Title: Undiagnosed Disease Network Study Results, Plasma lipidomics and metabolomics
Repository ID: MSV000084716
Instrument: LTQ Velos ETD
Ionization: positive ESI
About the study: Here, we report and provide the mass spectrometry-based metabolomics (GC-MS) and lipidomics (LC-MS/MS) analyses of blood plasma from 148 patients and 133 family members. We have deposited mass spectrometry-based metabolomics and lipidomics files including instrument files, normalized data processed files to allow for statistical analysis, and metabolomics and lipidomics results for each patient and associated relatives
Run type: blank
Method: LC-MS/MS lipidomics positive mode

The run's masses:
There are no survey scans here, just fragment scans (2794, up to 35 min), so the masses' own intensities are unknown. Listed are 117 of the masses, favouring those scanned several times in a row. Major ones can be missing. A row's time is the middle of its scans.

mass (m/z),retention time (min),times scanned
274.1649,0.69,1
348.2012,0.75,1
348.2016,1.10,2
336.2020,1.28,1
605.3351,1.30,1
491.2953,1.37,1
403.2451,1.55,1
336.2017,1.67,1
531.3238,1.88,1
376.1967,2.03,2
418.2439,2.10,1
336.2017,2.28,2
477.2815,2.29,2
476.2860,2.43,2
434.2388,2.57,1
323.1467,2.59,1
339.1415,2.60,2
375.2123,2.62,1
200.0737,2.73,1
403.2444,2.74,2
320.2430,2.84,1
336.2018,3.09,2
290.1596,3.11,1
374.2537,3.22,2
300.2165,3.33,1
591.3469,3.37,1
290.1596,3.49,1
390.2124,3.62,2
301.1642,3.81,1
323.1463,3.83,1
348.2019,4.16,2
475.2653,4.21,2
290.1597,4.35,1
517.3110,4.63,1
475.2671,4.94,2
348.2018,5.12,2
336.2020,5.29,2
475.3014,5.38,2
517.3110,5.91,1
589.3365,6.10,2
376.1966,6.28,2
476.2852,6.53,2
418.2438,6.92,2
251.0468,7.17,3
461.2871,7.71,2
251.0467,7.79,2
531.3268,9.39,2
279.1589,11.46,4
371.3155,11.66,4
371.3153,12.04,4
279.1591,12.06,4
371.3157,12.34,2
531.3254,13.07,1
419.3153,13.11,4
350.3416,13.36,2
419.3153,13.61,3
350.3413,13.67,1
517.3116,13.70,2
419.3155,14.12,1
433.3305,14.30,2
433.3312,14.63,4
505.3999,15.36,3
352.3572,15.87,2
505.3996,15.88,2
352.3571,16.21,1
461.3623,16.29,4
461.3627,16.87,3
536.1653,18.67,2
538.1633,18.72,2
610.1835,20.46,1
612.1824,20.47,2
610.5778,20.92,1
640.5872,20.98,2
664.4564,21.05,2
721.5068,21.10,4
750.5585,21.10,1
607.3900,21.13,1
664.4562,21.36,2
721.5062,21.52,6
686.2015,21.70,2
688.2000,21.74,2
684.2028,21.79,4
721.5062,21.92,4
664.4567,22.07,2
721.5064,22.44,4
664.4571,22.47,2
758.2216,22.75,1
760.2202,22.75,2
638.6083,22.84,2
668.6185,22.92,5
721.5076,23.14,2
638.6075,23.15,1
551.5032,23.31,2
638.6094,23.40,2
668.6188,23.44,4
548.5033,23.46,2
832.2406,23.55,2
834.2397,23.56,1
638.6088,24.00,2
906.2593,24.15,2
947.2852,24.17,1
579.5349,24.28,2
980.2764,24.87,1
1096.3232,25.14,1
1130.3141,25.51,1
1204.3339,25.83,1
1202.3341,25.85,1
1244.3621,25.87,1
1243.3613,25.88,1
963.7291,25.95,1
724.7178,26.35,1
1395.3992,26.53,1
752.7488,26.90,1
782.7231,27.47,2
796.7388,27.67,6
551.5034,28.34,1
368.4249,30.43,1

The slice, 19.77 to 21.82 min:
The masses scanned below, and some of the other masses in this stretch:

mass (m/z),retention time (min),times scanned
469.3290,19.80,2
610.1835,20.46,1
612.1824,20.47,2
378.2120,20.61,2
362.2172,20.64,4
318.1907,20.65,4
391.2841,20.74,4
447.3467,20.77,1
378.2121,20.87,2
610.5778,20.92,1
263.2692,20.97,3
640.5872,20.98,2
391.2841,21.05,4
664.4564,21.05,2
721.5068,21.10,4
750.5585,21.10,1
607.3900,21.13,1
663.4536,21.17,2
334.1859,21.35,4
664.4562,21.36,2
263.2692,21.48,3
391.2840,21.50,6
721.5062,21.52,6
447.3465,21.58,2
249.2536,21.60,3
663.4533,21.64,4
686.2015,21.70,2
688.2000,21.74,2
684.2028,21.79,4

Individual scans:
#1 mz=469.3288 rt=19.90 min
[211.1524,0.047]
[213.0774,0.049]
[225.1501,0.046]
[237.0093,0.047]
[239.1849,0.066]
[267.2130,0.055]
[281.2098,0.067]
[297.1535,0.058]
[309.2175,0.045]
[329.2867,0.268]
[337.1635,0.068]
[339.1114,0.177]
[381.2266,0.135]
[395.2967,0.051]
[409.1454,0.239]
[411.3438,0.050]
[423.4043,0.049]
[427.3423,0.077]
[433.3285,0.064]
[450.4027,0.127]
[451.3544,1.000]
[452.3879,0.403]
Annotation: Best ion formula, uncertain: C28H46NaO4+. This ion alone may not settle the call.

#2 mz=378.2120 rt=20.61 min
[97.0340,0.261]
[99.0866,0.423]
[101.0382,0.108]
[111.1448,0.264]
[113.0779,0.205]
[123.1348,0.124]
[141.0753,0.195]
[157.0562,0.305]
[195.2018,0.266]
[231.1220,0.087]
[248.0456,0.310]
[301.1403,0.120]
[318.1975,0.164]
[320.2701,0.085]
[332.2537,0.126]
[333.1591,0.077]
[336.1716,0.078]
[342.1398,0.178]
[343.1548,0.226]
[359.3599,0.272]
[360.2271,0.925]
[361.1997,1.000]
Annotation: By mass alone: 101.0382 C8H5+.

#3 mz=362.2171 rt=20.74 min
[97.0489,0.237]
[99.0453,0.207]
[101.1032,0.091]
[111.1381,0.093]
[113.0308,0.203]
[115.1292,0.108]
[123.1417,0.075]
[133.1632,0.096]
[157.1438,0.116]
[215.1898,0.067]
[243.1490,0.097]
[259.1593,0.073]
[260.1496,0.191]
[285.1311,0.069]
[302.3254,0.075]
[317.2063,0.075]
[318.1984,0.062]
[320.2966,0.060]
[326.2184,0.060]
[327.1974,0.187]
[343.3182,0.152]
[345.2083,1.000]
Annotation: Composition C17H32NO7+; not identified further. A better scan would help confirm this. Much of the strong signal is not assigned to this ion.

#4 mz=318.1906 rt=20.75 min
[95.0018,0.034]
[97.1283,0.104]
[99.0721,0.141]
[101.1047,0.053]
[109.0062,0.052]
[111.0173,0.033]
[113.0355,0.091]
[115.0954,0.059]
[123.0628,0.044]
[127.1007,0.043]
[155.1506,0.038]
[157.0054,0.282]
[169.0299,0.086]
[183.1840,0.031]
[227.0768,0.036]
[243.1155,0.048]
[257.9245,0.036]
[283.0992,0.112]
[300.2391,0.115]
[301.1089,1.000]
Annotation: Composition C15H28NO6+; not identified further. A better scan would help confirm this. Much of the strong signal is not assigned to this ion.

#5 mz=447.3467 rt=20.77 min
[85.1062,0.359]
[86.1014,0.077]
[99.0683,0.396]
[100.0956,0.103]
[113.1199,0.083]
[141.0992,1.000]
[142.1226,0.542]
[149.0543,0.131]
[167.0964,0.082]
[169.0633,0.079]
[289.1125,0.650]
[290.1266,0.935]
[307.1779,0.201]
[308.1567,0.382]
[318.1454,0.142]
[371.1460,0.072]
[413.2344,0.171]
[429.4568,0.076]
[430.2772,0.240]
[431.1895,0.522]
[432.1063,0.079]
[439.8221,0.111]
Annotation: Best ion formula, uncertain: C28H47O4+. A better scan would help confirm this. Much of the strong signal is not assigned to this ion.

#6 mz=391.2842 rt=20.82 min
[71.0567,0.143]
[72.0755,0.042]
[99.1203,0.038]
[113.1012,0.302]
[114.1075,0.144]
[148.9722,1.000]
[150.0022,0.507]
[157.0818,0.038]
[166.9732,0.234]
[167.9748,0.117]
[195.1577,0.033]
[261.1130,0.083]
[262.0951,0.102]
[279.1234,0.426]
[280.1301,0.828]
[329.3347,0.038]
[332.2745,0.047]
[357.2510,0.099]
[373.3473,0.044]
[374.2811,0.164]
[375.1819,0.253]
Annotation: Best ion formula, uncertain: C24H39O4+. Much of the strong signal is not assigned to this ion.

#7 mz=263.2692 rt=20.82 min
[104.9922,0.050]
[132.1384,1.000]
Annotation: Best ion formula, uncertain: C14H35N2O2+.
Fragment ions: 132.1384: C7H18NO+

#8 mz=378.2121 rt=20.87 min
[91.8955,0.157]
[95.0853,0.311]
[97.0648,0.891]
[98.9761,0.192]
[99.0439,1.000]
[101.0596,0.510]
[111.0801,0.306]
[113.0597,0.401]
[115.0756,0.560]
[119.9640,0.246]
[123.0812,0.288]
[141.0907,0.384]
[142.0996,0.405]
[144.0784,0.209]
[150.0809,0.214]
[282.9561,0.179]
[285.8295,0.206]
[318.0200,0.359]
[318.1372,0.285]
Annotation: Best ion formula, uncertain: C17H32NO8+. A better scan would help confirm this.
Fragment ions: 95.0853: C7H11+; 97.0648: C6H9O+; 99.0439: C5H7O2+; 101.0596: C5H9O2+; 111.0801: C7H11O+; 113.0597: C6H9O2+; 115.0756: C6H11O2+; 123.0812: C8H11O+; 141.0907: C8H13O2+

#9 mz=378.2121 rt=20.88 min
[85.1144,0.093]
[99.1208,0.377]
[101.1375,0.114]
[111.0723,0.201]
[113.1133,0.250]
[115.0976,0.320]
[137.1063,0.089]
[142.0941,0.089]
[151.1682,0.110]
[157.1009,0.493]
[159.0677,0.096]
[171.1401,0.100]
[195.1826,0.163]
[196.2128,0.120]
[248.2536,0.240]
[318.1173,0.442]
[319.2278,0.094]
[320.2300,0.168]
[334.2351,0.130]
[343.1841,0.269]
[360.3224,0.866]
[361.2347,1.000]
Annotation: Best ion formula, uncertain: C17H32NO8+. A better scan would help confirm this. Much of the strong signal is not assigned to this ion.

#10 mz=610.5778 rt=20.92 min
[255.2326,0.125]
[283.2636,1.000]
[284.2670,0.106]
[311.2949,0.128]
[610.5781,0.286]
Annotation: Best ion formula, uncertain: C38H76NO4+.
Candidates for C38H76NO4 [M]+, with the chance of each: bis(2-hexadecanoyloxyethyl)-dimethylazanium, CCCCCCCCCCCCCCCC(=O)OCC[N+](C)(C)CCOC(=O)CCCCCCCCCCCCCCC 0.20; not listed 0.80
Fragment ions: 255.2326: C16H31O2+; 283.2636: C18H35O2+; 311.2949: C20H39O2+; 610.5781: C38H76NO4+ (precursor)

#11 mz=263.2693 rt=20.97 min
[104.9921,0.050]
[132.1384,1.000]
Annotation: Best ion formula, uncertain: C14H35N2O2+.
Fragment ions: 132.1384: C7H18NO+

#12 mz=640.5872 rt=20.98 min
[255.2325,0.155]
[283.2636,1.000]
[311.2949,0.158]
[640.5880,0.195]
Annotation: Best ion formula, uncertain: C39H78NO5+.
Fragment ions: 255.2325: C16H31O2+; 283.2636: C18H35O2+; 311.2949: C20H39O2+; 640.5880: C39H78NO5+ (precursor)

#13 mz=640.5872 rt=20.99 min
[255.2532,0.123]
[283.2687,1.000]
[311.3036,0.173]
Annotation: Best ion formula, uncertain: C39H78NO5+. Much of the strong signal is not assigned to this ion.

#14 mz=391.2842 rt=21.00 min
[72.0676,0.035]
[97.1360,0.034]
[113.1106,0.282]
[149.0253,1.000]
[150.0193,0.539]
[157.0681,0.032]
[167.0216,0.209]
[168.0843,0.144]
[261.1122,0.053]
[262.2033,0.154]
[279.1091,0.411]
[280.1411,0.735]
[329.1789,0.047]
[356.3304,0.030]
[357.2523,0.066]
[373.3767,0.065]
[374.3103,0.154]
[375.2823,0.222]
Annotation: Best ion formula, uncertain: C24H39O4+. Much of the strong signal is not assigned to this ion.

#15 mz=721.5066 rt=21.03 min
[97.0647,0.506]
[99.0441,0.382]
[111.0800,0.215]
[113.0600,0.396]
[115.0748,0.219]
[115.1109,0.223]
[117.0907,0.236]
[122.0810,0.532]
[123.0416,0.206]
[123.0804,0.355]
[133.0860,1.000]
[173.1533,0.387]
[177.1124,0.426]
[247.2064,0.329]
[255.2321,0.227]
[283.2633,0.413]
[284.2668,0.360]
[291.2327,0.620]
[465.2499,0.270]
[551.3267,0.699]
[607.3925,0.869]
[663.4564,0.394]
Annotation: By mass alone: 173.1533 C10H21O2+, 133.0860 C6H13O3+, 123.0804 C8H11O+, 122.0810 C4H12NO3+, 117.0907 C6H13O2+, 113.0600 C6H9O2+, 111.0800 C7H11O+, 99.0441 C5H7O2+, 97.0647 C6H9O+. Possible markers: 133.0860 (polyethylene glycol unit).

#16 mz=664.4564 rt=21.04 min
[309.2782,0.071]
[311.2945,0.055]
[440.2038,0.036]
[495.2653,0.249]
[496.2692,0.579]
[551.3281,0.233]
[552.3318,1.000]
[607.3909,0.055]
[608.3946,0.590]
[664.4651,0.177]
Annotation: Precursor loses C4H8 to 608.3946. Candidate ion formulas, none certain: C41H62NO6+ 0.44.

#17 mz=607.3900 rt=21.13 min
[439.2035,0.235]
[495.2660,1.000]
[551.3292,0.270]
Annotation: Ion C38H56O4P+, likely [M+H]+ of C38H55O4P; structure open. Likely class: Organic phosphoric acids and derivatives.
Candidates for C38H55O4P [M+H]+, with the chance of each: CC(C)(C)c1ccc(OP(=O)(Oc2ccc(C(C)(C)C)cc2C(C)(C)C)Oc2ccc(C(C)(C)C)cc2C(C)(C)C)cc1 (in silico) 0.16; (2-tert-butylphenyl) bis(2,4-ditert-butylphenyl) phosphate, CC(C)(C)c1ccc(OP(=O)(Oc2ccccc2C(C)(C)C)Oc2ccc(C(C)(C)C)cc2C(C)(C)C)c(C(C)(C)C)c1 0.04; not listed 0.80
Fragment ions: 439.2035: C26H32O4P+; 495.2660: C30H40O4P+; 551.3292: C34H48O4P+

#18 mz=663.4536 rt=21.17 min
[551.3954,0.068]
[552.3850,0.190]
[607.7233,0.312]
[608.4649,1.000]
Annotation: Composition C42H64O4P+; not identified further. A better scan would help confirm this. Much of the strong signal is not assigned to this ion.

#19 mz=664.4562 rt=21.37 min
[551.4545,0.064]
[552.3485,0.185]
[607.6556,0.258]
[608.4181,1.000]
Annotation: Composition C42H64O4P+; not identified further. What was isolated is the M+1 isotope of that ion.

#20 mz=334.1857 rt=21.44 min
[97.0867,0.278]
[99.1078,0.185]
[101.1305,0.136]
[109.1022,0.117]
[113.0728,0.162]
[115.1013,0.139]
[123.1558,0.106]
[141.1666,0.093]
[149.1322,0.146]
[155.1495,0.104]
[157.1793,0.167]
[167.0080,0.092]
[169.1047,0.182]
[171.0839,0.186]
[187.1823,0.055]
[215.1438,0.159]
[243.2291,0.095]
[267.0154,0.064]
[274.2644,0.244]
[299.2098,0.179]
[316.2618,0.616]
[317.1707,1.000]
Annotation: Best ion formula, uncertain: C15H28NO7+. A better scan would help confirm this. Much of the strong signal is not assigned to this ion.

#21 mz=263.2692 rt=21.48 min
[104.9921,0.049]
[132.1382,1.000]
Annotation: Best ion formula, uncertain: C14H35N2O2+.
Fragment ions: 132.1382: C7H18NO+

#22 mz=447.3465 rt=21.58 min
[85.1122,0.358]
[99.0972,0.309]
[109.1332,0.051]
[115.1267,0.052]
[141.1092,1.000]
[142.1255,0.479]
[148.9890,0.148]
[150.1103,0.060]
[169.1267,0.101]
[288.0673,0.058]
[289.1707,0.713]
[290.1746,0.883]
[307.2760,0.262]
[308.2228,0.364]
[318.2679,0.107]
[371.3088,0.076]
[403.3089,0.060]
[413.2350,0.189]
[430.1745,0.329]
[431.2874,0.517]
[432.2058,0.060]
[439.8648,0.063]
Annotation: Best ion formula, uncertain: C28H47O4+. A better scan would help confirm this. Much of the strong signal is not assigned to this ion.

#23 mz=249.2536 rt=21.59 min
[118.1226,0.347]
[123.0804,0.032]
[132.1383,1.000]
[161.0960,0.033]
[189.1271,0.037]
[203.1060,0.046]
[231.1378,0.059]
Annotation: By mass alone: 132.1383 C7H18NO+, 118.1226 C6H16NO+.

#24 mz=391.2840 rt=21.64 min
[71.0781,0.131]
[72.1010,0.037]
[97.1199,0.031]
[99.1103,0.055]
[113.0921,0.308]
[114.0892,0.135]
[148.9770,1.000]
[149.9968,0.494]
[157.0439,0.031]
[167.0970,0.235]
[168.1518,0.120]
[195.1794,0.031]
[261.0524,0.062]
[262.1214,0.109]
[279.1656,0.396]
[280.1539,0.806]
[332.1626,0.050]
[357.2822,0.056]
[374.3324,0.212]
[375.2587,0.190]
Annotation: Best ion formula, uncertain: C24H39O4+. Much of the strong signal is not assigned to this ion.

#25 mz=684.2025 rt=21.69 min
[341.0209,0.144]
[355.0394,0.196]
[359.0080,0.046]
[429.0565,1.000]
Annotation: Likely siloxane background ion. A better scan would help confirm this.

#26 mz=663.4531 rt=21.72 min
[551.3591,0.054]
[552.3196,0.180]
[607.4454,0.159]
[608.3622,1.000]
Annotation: Composition C42H64O4P+; not identified further. A better scan would help confirm this. Much of the strong signal is not assigned to this ion.

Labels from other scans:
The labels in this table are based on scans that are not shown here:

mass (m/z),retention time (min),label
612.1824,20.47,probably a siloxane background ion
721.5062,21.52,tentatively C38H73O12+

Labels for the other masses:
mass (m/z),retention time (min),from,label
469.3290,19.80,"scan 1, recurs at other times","tentatively C28H46NaO4+ (perhaps background, or a peak's tail)"
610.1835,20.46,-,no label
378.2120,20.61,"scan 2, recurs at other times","no label (perhaps background, or a peak's tail)"
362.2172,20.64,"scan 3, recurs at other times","probably C17H32NO7+ (the spectrum may be mixed) (perhaps background, or a peak's tail)"
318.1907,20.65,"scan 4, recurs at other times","probably C15H28NO6+ (the spectrum may be mixed) (perhaps background, or a peak's tail)"
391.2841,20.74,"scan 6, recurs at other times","tentatively C24H39O4+ (the spectrum may be mixed) (perhaps background, or a peak's tail)"
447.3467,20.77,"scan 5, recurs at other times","tentatively C28H47O4+ (the spectrum may be mixed) (perhaps background, or a peak's tail)"
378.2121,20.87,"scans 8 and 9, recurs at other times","tentatively C17H32NO8+ (perhaps background, or a peak's tail)"
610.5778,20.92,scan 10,tentatively C38H76NO4+
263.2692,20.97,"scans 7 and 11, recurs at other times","tentatively C14H35N2O2+ (perhaps background, or a peak's tail)"
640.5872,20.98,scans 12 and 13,tentatively C39H78NO5+
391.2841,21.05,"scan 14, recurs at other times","tentatively C24H39O4+ (the spectrum may be mixed) (perhaps background, or a peak's tail)"
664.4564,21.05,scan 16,no label
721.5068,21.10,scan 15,no label
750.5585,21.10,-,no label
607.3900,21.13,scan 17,probably C38H55O4P [M+H]+
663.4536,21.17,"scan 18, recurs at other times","probably C42H64O4P+ (the spectrum may be mixed) (perhaps background, or a peak's tail)"
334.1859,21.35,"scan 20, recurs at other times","tentatively C15H28NO7+ (the spectrum may be mixed) (perhaps background, or a peak's tail)"
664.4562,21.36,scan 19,perhaps an isotope peak of C42H64O4P+
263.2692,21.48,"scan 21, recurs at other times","tentatively C14H35N2O2+ (perhaps background, or a peak's tail)"
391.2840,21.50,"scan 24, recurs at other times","tentatively C24H39O4+ (the spectrum may be mixed) (perhaps background, or a peak's tail)"
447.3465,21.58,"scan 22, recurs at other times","tentatively C28H47O4+ (the spectrum may be mixed) (perhaps background, or a peak's tail)"
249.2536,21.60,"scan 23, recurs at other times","no label (perhaps background, or a peak's tail)"
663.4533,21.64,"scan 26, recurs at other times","probably C42H64O4P+ (the spectrum may be mixed) (perhaps background, or a peak's tail)"
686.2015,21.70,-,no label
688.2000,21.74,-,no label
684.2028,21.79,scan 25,probably a siloxane background ion